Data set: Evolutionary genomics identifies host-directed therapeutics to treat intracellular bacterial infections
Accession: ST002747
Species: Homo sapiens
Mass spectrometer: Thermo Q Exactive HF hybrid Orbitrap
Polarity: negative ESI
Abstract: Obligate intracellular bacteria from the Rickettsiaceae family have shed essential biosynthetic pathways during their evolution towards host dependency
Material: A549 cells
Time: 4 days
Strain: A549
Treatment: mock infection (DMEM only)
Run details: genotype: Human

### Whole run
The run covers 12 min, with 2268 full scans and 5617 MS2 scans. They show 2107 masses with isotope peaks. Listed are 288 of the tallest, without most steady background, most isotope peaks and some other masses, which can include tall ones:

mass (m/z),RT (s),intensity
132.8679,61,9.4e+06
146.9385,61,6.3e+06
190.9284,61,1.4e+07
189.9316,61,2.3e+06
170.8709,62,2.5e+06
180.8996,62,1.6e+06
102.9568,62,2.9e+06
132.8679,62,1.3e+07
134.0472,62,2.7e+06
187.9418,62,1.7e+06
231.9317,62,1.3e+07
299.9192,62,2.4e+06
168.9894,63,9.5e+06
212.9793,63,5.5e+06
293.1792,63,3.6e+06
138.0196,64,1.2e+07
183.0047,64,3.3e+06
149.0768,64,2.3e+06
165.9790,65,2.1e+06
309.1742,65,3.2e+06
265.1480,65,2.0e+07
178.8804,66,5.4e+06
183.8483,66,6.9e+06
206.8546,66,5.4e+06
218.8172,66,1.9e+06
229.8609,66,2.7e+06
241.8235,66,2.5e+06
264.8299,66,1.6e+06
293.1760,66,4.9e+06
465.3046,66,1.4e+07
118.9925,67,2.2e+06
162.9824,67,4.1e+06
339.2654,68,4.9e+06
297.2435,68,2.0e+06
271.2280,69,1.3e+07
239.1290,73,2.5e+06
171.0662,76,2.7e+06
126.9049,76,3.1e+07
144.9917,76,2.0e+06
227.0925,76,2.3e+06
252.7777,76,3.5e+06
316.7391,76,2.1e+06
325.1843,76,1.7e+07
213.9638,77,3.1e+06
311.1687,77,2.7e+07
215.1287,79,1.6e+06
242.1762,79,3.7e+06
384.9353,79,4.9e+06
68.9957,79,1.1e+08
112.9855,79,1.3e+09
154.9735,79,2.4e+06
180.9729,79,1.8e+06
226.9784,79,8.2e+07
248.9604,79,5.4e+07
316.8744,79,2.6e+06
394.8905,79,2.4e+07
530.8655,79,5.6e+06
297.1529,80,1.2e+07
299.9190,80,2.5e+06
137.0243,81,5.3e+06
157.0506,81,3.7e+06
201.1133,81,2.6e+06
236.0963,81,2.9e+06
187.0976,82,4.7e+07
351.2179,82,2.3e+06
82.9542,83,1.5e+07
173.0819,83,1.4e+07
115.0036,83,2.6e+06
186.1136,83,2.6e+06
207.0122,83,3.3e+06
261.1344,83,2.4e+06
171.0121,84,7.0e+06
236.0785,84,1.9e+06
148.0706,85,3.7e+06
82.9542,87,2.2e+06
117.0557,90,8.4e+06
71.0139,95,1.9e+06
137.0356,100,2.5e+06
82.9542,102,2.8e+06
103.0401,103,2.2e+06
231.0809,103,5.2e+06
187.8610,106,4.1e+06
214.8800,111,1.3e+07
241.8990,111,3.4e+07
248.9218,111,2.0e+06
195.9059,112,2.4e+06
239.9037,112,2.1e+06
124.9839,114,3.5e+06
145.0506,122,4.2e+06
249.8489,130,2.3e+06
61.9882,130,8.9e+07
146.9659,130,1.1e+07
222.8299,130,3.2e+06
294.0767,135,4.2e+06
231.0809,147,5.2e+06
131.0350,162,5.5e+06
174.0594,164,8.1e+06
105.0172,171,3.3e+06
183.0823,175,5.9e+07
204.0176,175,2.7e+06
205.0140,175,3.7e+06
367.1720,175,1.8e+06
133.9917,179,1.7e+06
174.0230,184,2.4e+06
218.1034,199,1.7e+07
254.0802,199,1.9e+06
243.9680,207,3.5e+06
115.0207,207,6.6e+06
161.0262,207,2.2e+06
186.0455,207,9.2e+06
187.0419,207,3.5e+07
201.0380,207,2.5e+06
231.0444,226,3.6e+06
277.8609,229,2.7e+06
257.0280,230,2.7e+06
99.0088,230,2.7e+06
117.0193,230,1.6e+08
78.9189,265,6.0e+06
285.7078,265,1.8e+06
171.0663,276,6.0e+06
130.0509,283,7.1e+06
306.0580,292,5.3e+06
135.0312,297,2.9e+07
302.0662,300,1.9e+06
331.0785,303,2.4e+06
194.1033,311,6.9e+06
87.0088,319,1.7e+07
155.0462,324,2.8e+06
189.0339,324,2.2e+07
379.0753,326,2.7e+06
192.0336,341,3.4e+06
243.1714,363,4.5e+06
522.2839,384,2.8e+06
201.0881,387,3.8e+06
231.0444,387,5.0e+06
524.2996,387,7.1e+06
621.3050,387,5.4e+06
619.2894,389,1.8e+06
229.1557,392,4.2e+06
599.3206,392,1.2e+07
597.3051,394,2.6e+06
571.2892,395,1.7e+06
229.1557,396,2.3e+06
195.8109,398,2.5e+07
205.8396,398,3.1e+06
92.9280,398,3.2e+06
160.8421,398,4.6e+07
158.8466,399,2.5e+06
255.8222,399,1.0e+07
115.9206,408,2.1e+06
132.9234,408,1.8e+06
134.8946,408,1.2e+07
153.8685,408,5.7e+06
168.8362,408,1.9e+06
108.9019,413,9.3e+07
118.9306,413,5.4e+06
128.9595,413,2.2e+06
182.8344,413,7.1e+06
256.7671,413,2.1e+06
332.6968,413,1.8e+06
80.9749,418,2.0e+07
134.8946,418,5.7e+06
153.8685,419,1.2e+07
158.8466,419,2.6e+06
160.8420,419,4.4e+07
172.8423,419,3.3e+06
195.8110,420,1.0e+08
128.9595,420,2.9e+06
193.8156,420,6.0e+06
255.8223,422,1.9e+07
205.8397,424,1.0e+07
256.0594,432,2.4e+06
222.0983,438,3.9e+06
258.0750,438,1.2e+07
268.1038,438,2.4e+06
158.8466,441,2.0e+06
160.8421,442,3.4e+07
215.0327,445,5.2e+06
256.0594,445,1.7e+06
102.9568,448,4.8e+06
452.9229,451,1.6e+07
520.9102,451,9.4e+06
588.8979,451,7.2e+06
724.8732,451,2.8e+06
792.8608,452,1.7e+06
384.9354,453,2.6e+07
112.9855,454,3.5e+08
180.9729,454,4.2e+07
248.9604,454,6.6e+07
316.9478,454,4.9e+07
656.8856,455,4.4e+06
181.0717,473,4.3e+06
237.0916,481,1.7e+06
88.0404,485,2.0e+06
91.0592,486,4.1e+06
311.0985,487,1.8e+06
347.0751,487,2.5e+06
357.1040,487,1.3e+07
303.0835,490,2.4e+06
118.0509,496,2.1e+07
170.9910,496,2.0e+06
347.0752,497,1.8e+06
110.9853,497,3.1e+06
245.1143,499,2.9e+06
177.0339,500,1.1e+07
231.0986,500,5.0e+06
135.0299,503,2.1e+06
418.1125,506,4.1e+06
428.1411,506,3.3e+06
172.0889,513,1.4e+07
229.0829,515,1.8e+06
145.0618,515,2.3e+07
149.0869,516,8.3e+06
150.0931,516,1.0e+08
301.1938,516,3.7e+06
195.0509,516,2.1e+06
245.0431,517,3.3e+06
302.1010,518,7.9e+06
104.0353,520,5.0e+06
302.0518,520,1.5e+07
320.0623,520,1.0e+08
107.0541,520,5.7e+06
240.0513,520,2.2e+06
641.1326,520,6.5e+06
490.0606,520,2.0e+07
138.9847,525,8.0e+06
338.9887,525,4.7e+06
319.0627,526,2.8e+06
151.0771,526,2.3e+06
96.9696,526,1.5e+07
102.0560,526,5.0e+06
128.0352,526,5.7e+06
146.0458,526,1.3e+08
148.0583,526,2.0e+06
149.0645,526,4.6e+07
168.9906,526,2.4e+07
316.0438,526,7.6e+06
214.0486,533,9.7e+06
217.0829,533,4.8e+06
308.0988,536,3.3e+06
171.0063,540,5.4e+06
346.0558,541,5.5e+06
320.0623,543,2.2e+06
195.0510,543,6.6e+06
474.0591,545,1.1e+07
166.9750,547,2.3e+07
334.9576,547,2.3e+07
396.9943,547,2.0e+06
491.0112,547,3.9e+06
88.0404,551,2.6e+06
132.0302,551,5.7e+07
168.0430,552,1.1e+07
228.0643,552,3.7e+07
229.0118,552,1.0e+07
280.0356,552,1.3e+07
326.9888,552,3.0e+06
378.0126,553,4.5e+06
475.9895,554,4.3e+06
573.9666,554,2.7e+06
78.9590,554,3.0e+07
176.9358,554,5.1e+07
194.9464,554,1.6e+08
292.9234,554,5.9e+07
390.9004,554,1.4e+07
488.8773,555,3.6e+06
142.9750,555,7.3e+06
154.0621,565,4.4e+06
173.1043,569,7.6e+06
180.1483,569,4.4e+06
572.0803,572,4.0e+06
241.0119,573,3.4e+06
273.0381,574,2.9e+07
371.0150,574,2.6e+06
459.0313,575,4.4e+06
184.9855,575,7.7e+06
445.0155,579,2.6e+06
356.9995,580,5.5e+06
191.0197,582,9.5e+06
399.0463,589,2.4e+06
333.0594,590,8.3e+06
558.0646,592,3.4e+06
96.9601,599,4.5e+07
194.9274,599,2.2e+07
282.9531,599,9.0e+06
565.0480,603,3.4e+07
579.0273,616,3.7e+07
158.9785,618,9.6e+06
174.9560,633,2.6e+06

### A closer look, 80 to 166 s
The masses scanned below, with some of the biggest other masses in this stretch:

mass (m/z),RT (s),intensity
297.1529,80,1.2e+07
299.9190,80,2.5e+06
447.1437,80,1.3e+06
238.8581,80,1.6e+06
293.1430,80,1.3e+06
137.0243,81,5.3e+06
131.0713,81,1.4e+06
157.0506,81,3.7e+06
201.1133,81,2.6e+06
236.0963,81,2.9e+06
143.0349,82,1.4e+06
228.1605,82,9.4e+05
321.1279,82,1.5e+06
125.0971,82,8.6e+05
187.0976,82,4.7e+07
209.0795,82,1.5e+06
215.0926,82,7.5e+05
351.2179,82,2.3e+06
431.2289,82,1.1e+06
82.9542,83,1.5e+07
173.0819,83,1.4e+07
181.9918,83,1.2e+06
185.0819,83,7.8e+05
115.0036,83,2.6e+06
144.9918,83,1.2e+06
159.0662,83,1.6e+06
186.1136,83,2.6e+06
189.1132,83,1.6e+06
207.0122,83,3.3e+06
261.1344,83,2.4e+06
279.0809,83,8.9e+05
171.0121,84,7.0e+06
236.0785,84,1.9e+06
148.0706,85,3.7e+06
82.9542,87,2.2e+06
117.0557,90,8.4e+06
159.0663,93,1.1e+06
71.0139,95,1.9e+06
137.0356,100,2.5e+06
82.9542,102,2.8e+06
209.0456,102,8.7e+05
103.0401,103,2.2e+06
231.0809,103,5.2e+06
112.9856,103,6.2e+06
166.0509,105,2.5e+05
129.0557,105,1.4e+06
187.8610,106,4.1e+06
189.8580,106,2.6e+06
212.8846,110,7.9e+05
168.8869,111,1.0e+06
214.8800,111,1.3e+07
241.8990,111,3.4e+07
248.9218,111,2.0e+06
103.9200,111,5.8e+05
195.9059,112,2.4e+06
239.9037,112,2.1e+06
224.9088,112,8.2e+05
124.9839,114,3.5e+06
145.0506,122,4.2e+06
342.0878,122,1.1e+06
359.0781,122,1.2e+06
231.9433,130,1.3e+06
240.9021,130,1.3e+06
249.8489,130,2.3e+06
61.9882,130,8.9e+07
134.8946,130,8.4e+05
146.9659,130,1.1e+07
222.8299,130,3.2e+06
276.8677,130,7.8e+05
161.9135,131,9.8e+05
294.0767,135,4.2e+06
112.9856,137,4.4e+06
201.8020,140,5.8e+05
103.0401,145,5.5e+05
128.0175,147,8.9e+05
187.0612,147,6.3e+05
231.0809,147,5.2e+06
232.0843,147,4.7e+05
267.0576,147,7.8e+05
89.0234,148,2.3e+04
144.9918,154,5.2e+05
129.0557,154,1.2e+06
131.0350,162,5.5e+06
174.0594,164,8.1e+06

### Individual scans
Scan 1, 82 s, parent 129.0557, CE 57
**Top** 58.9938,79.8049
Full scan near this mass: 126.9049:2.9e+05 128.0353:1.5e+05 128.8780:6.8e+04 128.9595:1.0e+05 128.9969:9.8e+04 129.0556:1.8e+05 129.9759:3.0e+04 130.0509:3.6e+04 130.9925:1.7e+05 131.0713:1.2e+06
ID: Ion formula C6H9O3-; adduct and structure open. This scan alone may not settle the call. Much of the strong signal is not assigned to this ion. The spectrum may be mixed.

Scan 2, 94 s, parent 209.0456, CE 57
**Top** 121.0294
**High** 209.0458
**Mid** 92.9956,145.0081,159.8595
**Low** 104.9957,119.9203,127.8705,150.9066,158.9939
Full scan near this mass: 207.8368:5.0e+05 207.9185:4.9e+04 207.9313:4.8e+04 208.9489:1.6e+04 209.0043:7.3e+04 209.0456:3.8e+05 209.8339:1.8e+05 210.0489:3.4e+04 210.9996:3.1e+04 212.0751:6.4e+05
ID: Ion C10H9O5-, likely [M-H]- of C10H10O5; structure open. This scan alone may not settle the call. Confidence 0.79.
Annotated peaks:
- 121.0294 = C7H5O2- loss of C3H4O3
- 209.0458 = precursor

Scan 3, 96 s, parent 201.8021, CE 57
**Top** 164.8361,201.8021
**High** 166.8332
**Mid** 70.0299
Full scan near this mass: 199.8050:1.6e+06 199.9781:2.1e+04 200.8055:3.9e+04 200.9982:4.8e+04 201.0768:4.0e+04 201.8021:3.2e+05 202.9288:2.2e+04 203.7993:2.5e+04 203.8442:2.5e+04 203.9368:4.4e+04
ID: Likely inorganic or metal-containing ion. This scan alone may not settle the call. Confidence 0.78.

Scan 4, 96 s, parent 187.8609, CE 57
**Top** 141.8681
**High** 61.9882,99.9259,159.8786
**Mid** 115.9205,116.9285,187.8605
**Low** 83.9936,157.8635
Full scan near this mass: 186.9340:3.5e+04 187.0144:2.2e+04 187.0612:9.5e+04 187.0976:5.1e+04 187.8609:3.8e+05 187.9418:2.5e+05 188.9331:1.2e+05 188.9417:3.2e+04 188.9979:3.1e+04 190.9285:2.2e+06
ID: Likely inorganic or metal-containing ion. Confidence 0.80.

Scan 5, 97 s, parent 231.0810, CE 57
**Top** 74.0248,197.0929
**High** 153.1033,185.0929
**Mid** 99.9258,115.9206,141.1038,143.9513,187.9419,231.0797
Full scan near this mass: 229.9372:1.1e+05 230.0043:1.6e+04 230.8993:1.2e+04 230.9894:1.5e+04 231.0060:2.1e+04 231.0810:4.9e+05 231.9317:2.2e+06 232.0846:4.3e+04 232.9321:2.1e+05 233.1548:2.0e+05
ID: Mass differences fit H2S to 197.0929. Formula candidates: C9H15N2O3S- 0.68. Top candidate: [M-H]- of C9H16N2O3S. Under C9H15N2O3S-: peaks explained: 197.0929 C9H13N2O3-, 185.0929 C8H13N2O3-, 153.1033 C8H13N2O-, 141.1038 C7H13N2O-, 74.0248 C2H4NO2-.

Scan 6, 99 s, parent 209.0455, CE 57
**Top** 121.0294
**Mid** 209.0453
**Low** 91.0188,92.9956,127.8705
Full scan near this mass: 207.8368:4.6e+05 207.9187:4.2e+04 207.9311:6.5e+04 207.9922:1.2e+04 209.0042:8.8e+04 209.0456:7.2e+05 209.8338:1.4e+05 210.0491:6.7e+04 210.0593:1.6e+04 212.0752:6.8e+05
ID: Ion C10H9O5-, likely [M-H]- of C10H10O5; structure open. Confidence 0.98. Likely class: Benzene and substituted derivatives.
Possible structures for C10H10O5 [M-H]- (probability):
- 4-[(2-hydroxyethoxy)carbonyl]benzoic acid, O=C(O)c1ccc(C(=O)OCCO)cc1, p=0.45
- O=C1OCCOC(O)(O)c2ccc1cc2, p=0.03
- not listed, p=0.52
Annotated peaks:
- 121.0294 = C7H5O2- loss of C3H4O3
- 209.0453 = precursor

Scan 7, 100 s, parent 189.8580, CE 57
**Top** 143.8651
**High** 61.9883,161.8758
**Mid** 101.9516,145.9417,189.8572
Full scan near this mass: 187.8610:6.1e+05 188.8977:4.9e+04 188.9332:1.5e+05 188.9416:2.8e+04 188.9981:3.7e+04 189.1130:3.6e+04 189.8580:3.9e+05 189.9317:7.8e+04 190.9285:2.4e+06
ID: Likely inorganic or metal-containing ion. This scan alone may not settle the call. Confidence 0.78.

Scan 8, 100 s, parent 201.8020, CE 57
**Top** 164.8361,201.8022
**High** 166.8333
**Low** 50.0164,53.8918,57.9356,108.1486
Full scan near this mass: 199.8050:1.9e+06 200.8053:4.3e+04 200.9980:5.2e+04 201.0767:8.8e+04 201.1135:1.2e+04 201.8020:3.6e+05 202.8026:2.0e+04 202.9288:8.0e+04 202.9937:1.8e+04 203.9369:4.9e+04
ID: Likely inorganic or metal-containing ion. Confidence 0.65.

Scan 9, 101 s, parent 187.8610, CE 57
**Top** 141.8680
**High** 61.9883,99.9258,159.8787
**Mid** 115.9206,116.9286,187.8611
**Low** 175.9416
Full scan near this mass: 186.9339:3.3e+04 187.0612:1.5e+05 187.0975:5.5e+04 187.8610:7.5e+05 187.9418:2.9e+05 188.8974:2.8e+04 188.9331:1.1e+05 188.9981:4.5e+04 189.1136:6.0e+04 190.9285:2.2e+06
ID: Likely inorganic or metal-containing ion. Confidence 0.80.

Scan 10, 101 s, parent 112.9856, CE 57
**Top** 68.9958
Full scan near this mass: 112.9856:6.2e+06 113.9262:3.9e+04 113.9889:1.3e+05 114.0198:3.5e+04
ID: Ion C2F3O2-, likely [M-H]- of C2HF3O2; structure open. Confidence 0.88. Likely class: Carboxylic acids and derivatives. This scan alone may not settle the call.
Possible structures for C2HF3O2 [M-H]- (probability):
- Trifluoroacetic acid, O=C(O)C(F)(F)F, p=0.43
- 2,2-difluoro-2-hydroxyacetyl fluoride, O=C(F)C(O)(F)F, p=0.08
- 3,3,4-trifluorodioxetane, FC1OOC1(F)F, p=0.03
- not listed, p=0.46
Annotated peaks:
- 68.9958 = CF3- loss of CO2

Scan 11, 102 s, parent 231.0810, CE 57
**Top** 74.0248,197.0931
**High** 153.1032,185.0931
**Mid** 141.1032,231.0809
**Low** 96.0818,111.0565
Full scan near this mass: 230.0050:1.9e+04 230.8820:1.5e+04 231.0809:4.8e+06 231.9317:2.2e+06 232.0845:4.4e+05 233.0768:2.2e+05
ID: Ion formula C9H15N2O3S-; adduct and structure open. Confidence 1.00. Likely class: Carboxylic acids and derivatives.
Annotated peaks:
- 74.0248 = C2H4NO2-
- 141.1032 = C7H13N2O- loss of C2H2O2S
- 153.1032 = C8H13N2O- loss of CH2O2S
- 185.0931 = C8H13N2O3- loss of CH2S
- 197.0931 = C9H13N2O3- loss of H2S
- 231.0809 = precursor

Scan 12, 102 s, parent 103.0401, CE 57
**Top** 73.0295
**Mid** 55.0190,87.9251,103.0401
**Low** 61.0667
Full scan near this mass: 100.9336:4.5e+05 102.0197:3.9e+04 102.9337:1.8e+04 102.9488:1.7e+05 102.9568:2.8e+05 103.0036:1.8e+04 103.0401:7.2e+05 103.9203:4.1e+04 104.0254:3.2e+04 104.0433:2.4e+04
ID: Ion formula C4H7O3-; adduct and structure open. Confidence 1.00.
Annotated peaks:
- 55.0190 = C3H3O- loss of CH4O2
- 73.0295 = C3H5O2- loss of CH2O
- 103.0401 = precursor

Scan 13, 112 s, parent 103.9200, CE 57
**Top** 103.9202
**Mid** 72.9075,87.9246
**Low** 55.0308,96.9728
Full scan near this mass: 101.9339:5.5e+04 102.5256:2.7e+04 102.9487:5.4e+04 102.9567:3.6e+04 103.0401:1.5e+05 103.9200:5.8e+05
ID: Likely inorganic or metal-containing ion. Confidence 0.65.

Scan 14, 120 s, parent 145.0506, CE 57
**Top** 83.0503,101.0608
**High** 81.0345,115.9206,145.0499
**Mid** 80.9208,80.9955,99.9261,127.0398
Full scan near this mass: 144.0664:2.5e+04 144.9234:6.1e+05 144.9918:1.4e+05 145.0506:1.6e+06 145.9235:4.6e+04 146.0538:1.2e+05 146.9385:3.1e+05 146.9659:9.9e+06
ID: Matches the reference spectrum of adipic acid. Formula C6H10O4, ion [M-H]-, structure O=C(O)CCCCC(=O)O. Compound class: Lipids and lipid-like molecules > Fatty Acyls.
Annotated peaks:
- 81.0345 = C5H5O- loss of CH2O2 + H2O
- 83.0503 = C5H7O- loss of CH2O3
- 101.0608 = C5H9O2- loss of CO2
- 127.0398 = C6H7O3- loss of H2O
- 145.0499 = precursor

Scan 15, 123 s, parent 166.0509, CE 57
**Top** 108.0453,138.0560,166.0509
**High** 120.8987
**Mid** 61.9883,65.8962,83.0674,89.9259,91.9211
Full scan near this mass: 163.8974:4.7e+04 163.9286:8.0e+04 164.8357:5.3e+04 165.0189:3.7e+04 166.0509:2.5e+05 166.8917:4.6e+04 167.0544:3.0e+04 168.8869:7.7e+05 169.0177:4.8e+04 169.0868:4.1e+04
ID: Ion formula C8H8NO3-; adduct and structure open. Confidence 0.97. Likely class: Pyridines and derivatives.
Annotated peaks:
- 108.0453 = C6H6NO- loss of C2H2O2
- 138.0560 = C7H8NO2- loss of CO
- 166.0509 = precursor

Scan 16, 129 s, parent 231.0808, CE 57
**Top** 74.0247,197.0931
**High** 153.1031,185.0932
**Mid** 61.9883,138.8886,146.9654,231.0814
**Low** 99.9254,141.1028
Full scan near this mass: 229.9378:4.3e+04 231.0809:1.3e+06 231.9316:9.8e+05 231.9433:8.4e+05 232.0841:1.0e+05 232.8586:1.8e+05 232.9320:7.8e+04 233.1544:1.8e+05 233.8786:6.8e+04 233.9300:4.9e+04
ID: Ion formula C9H15N2O3S-; adduct and structure open. Confidence 1.00. Likely class: Carboxylic acids and derivatives.
Annotated peaks:
- 74.0247 = C2H4NO2-
- 141.1028 = C7H13N2O- loss of C2H2O2S
- 153.1031 = C8H13N2O- loss of CH2O2S
- 185.0932 = C8H13N2O3- loss of CH2S
- 197.0931 = C9H13N2O3- loss of H2S
- 231.0814 = precursor

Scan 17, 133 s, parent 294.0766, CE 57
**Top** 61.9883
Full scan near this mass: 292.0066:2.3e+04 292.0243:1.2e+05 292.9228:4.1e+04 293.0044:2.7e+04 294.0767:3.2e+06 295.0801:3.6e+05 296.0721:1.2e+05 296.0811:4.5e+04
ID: Ion formula C9H16N3O6S-; adduct and structure open. Confidence 0.94.

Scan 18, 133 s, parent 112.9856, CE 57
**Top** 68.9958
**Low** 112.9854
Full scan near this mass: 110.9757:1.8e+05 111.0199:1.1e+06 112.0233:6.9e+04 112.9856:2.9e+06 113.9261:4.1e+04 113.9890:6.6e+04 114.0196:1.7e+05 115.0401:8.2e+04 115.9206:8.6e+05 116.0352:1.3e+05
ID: Ion C2F3O2-, likely [M-H]- of C2HF3O2; structure open. Confidence 0.98. Likely class: Carboxylic acids and derivatives.
Possible structures for C2HF3O2 [M-H]- (probability):
- Trifluoroacetic acid, O=C(O)C(F)(F)F, p=0.47
- 2,2-difluoro-2-hydroxyacetyl fluoride, O=C(F)C(O)(F)F, p=0.07
- 3,3,4-trifluorodioxetane, FC1OOC1(F)F, p=0.03
- not listed, p=0.43
Annotated peaks:
- 68.9958 = CF3- loss of CO2
- 112.9854 = precursor

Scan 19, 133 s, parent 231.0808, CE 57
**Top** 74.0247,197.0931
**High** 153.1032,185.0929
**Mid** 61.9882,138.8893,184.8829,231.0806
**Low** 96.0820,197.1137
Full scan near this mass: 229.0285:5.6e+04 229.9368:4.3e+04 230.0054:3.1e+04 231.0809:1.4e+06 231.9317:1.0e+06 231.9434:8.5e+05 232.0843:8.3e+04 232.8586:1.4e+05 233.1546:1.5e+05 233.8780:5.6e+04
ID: Ion formula C9H15N2O3S-; adduct and structure open. Confidence 1.00. Likely class: Carboxylic acids and derivatives.
Annotated peaks:
- 74.0247 = C2H4NO2-
- 96.0820 = C6H10N-
- 153.1032 = C8H13N2O- loss of CH2O2S
- 185.0929 = C8H13N2O3- loss of CH2S
- 197.0931 = C9H13N2O3- loss of H2S
- 231.0806 = precursor

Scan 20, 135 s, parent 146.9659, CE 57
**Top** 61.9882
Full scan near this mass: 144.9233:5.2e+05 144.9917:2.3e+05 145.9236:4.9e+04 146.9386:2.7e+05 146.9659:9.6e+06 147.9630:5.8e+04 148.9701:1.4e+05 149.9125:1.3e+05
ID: Likely inorganic or metal-containing ion. This scan alone may not settle the call. Confidence 0.78.

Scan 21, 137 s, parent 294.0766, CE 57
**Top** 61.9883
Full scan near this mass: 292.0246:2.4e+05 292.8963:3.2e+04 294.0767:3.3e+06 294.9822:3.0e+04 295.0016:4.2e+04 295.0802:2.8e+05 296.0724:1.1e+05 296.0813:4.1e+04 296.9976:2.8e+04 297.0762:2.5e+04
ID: Ion formula C9H16N3O6S-; adduct and structure open. Confidence 0.93.

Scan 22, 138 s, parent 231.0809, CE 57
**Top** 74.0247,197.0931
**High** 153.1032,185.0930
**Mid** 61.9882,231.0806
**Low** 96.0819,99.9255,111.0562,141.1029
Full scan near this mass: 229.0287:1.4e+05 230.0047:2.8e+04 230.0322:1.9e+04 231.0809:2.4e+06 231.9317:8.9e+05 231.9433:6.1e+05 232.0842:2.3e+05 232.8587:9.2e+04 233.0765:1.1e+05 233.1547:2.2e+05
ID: Ion C9H15N2O3S-, likely [M-H]- of C9H16N2O3S; structure open. Confidence 0.99. Likely class: Carboxylic acids and derivatives.
Possible structures for C9H16N2O3S [M-H]- (probability):
- CCCC1NC(C(=O)NCC(=O)O)CS1 (in silico), p=0.09
- CC(C)C1NC(C(=O)NCC(=O)O)CS1 (in silico), p=0.05
- not listed, p=0.86
Annotated peaks:
- 74.0247 = C2H4NO2-
- 141.1029 = C7H13N2O- loss of C2H2O2S
- 153.1032 = C8H13N2O- loss of CH2O2S
- 185.0930 = C8H13N2O3- loss of CH2S
- 197.0931 = C9H13N2O3- loss of H2S
- 231.0806 = precursor

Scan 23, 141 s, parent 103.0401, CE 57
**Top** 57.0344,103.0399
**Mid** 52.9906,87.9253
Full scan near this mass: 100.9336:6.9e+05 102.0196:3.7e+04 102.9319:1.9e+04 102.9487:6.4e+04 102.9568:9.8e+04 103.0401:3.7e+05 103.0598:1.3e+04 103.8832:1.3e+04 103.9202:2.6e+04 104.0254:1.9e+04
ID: Ion formula C4H7O3-; adduct and structure open. Confidence 1.00.
Annotated peaks:
- 57.0344 = C3H5O- loss of CH2O2
- 103.0399 = precursor

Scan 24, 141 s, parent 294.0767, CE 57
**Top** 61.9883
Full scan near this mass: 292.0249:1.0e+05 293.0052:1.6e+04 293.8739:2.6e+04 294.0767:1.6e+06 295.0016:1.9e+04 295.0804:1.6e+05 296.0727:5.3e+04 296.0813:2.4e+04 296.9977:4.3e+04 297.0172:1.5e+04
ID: Ion formula C9H16N3O6S-; adduct and structure open. Confidence 0.94.

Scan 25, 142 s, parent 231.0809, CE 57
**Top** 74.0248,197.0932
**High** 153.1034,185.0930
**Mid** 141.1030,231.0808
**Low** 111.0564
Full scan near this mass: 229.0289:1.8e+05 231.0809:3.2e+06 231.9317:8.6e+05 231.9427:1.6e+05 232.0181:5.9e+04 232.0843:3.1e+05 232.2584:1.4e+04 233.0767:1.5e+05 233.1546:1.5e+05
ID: Ion formula C9H15N2O3S-; adduct and structure open. Confidence 1.00. Likely class: Carboxylic acids and derivatives.
Annotated peaks:
- 74.0248 = C2H4NO2-
- 111.0564 = C5H7N2O-
- 141.1030 = C7H13N2O- loss of C2H2O2S
- 153.1034 = C8H13N2O- loss of CH2O2S
- 185.0930 = C8H13N2O3- loss of CH2S
- 197.0932 = C9H13N2O3- loss of H2S
- 231.0808 = precursor

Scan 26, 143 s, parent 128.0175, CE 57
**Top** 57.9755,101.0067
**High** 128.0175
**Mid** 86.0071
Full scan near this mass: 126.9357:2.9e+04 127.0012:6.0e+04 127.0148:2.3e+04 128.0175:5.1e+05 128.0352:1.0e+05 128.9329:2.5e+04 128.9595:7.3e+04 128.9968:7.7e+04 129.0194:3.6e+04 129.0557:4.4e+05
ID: Ion C5H6NOS-, likely [M-H]- of C5H7NOS; structure open. Confidence 1.00.
Possible structures for C5H7NOS [M-H]- (probability):
- 3-oxobutan-2-yl thiocyanate, CC(=O)C(C)SC#N, p=0.10
- not listed, p=0.90
Annotated peaks:
- 57.9755 = CNS- loss of C4H6O
- 86.0071 = C3H4NS- loss of C2H2O
- 101.0067 = C4H5OS- loss of HCN
- 128.0175 = precursor

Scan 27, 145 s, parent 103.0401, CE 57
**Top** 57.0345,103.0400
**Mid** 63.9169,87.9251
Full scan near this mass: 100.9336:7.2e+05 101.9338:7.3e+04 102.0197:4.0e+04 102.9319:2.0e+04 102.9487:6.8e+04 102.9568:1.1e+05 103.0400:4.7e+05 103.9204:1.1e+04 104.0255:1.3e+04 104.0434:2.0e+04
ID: Ion formula C4H7O3-; adduct and structure open. Confidence 1.00.
Annotated peaks:
- 57.0345 = C3H5O- loss of CH2O2
- 103.0400 = precursor

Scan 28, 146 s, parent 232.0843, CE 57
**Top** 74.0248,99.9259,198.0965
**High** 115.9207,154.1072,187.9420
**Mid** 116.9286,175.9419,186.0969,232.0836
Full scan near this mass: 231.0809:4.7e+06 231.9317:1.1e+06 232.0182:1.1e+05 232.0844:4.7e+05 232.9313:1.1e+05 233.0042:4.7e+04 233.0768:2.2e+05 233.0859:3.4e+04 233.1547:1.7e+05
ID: Ion formula C9H15N2O3S-; adduct and structure open. The selected precursor is its M+1 isotope peak. The spectrum may be mixed.

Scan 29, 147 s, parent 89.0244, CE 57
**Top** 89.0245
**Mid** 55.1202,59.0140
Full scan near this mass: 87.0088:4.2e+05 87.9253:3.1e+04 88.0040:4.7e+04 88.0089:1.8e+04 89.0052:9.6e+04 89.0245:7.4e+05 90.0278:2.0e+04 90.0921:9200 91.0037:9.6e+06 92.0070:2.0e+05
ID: Ion C3H5O3-, likely [M-H]- of C3H6O3; structure open. This scan alone may not settle the call. Confidence 0.84.
Possible structures for C3H6O3 [M-H]- (probability):
- cyclopropane-1,1,2-triol, OC1CC1(O)O, p=0.20
- 3-(hydroxymethyl)oxiran-2-ol, OCC1OC1O, p=0.11
- 2-(hydroxymethyl)oxiran-2-ol, OCC1(O)CO1, p=0.10
- Dihydroxyacetone, O=C(CO)CO, p=0.09
- Methoxyacetic acid, COCC(=O)O, p=0.08
- not listed, p=0.42
Annotated peaks:
- 59.0140 = C2H3O2- loss of CH2O
- 89.0245 = precursor

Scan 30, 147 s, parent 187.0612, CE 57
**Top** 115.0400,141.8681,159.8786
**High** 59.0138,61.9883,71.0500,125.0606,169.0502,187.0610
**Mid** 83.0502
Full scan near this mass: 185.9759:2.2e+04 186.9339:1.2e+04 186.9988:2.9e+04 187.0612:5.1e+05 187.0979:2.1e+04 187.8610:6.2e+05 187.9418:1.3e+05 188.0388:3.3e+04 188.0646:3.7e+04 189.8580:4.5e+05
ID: Ion formula C8H11O5-; adduct and structure open.

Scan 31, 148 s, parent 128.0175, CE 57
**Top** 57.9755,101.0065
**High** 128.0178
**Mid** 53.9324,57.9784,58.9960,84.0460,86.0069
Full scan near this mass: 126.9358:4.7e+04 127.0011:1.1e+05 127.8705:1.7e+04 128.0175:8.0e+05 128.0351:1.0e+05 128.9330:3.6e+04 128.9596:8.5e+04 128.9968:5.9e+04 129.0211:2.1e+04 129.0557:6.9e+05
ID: Ion C5H6NOS-, likely [M-H]- of C5H7NOS; structure open. Confidence 0.98.
Possible structures for C5H7NOS [M-H]- (probability):
- 3-oxobutan-2-yl thiocyanate, CC(=O)C(C)SC#N, p=0.10
- not listed, p=0.90
Annotated peaks:
- 57.9755 = CNS- loss of C4H6O
- 58.9960 = C2H3S- loss of C3H3NO
- 84.0460 = C4H6NO- loss of CS
- 86.0069 = C3H4NS- loss of C2H2O
- 101.0065 = C4H5OS- loss of HCN
- 128.0178 = precursor

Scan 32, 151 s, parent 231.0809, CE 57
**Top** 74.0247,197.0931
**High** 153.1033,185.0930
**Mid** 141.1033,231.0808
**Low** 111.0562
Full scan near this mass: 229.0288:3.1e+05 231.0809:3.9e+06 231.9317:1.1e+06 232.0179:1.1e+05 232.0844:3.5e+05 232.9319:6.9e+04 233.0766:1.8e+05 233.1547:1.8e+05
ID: Ion formula C9H15N2O3S-; adduct and structure open. Confidence 1.00. Likely class: Carboxylic acids and derivatives.
Annotated peaks:
- 74.0247 = C2H4NO2-
- 111.0562 = C5H7N2O-
- 141.1033 = C7H13N2O- loss of C2H2O2S
- 153.1033 = C8H13N2O- loss of CH2O2S
- 185.0930 = C8H13N2O3- loss of CH2S
- 197.0931 = C9H13N2O3- loss of H2S
- 231.0808 = precursor

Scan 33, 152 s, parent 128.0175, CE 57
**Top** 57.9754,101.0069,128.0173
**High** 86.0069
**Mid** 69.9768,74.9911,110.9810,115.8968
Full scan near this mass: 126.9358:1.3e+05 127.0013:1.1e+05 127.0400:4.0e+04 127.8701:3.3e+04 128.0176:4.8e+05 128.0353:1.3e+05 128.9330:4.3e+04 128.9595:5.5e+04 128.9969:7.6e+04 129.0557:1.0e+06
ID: Ion C5H6NOS-, likely [M-H]- of C5H7NOS; structure open. Confidence 0.96.
Possible structures for C5H7NOS [M-H]- (probability):
- 3-oxobutan-2-yl thiocyanate, CC(=O)C(C)SC#N, p=0.10
- not listed, p=0.90
Annotated peaks:
- 57.9754 = CNS- loss of C4H6O
- 74.9911 = C2H3OS- loss of C3H3N
- 86.0069 = C3H4NS- loss of C2H2O
- 101.0069 = C4H5OS- loss of HCN
- 128.0173 = precursor

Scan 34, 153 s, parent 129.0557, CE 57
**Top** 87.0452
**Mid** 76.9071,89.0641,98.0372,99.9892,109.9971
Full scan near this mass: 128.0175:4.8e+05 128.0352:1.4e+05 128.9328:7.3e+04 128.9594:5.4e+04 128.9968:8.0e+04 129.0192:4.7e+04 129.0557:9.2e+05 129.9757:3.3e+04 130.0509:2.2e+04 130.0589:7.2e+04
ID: Ion formula C6H9O3-; adduct and structure open. Confidence 0.95.
Annotated peaks:
- 87.0452 = C4H7O2- loss of C2H2O

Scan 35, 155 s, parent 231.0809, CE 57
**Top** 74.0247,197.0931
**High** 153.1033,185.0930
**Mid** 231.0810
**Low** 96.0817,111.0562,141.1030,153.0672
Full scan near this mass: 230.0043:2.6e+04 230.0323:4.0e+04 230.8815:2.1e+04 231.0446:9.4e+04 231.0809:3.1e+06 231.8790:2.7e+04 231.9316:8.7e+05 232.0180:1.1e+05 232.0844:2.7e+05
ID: Ion formula C9H15N2O3S-; adduct and structure open. Confidence 1.00. Likely class: Carboxylic acids and derivatives.
Annotated peaks:
- 74.0247 = C2H4NO2-
- 141.1030 = C7H13N2O- loss of C2H2O2S
- 153.1033 = C8H13N2O- loss of CH2O2S
- 185.0930 = C8H13N2O3- loss of CH2S
- 197.0931 = C9H13N2O3- loss of H2S
- 231.0810 = precursor

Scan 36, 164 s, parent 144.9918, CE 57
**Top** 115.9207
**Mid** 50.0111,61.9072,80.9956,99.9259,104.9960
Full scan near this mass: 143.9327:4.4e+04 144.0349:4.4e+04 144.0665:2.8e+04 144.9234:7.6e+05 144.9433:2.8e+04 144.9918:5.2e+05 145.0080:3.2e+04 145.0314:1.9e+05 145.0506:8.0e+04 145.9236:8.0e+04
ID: Ion formula probably C3HF4O2-. This scan alone may not settle the call. Much of the strong signal is not assigned to this ion. The spectrum may be mixed.

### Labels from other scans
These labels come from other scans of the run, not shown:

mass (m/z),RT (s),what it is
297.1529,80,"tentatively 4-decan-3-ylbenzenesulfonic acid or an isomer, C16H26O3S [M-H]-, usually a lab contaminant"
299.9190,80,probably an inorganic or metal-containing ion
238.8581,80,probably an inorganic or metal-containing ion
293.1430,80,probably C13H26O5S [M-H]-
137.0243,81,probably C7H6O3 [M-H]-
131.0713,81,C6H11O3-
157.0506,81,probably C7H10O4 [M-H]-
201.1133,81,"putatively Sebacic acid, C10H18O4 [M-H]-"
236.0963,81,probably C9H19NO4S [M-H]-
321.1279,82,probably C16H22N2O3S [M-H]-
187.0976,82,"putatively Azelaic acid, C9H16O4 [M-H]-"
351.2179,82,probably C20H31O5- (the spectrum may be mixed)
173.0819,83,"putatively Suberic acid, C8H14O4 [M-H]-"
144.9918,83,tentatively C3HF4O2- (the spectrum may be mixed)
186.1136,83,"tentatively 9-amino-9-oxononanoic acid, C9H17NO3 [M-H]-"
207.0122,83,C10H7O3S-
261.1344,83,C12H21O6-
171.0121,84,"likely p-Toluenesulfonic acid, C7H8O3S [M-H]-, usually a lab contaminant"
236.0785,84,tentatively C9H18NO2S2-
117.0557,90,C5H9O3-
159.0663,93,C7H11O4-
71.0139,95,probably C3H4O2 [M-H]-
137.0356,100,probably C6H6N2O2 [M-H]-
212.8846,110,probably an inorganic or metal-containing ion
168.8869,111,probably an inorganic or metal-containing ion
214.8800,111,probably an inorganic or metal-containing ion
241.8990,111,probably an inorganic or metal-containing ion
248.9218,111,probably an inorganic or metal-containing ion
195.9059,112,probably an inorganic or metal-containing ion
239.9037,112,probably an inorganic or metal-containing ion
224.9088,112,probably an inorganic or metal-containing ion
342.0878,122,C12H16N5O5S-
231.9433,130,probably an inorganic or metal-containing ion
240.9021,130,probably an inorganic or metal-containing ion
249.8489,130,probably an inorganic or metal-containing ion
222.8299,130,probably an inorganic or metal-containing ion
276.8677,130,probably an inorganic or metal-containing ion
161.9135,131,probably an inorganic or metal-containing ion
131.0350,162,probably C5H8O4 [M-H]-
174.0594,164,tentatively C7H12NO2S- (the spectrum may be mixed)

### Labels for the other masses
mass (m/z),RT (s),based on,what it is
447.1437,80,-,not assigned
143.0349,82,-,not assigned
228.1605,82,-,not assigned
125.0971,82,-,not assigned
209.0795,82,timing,probably [M+Na-2H]- of the molecule that gives 187.0976 (putatively Azelaic acid)
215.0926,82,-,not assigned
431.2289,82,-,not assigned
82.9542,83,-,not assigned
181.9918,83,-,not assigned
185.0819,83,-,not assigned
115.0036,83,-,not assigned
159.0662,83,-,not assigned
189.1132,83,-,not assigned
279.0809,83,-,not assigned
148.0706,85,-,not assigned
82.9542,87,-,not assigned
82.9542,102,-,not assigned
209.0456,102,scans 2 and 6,probably C10H10O5 [M-H]-
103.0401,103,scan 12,C4H7O3-
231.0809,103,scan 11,C9H15N2O3S-
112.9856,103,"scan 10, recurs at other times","probably C2HF3O2 [M-H]- (perhaps background, or a peak's tail)"
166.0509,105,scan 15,C8H8NO3-
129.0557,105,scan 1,probably C6H9O3- (the spectrum may be mixed)
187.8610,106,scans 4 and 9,probably an inorganic or metal-containing ion
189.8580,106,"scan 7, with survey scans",probably an isotope peak of 187.8610
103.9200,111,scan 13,probably an inorganic or metal-containing ion
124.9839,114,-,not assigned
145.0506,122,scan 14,"putatively adipic acid, C6H10O4 [M-H]-"
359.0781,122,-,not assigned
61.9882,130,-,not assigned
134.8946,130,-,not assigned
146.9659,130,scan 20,probably an inorganic or metal-containing ion
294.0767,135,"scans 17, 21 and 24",C9H16N3O6S-
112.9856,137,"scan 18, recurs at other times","probably C2HF3O2 [M-H]- (perhaps background, or a peak's tail)"
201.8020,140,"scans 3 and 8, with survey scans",probably an isotope peak of 199.8050
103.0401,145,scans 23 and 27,C4H7O3-
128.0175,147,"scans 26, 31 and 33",probably C5H7NOS [M-H]-
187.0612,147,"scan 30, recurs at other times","probably C8H11O5- (perhaps background, or a peak's tail)"
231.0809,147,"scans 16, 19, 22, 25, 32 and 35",probably C9H16N2O3S [M-H]-
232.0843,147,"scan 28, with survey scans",probably an isotope peak of 231.0809
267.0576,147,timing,probably [M+Cl]- of the molecule that gives 231.0809 (C9H16N2O3S)
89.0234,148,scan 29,probably C3H6O3 [M-H]-
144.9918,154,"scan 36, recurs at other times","tentatively C3HF4O2- (the spectrum may be mixed) (perhaps background, or a peak's tail)"
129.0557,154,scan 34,C6H9O3-

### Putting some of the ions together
- At 82 s, 2 masses probably come from one molecule, putatively Azelaic acid (C9H16O4): 187.0976 [M-H]- and 209.0795 [M+Na-2H]-.
- At 147 s, 2 masses probably come from one molecule, C9H16N2O3S: 231.0809 [M-H]- and 267.0576 [M+Cl]-.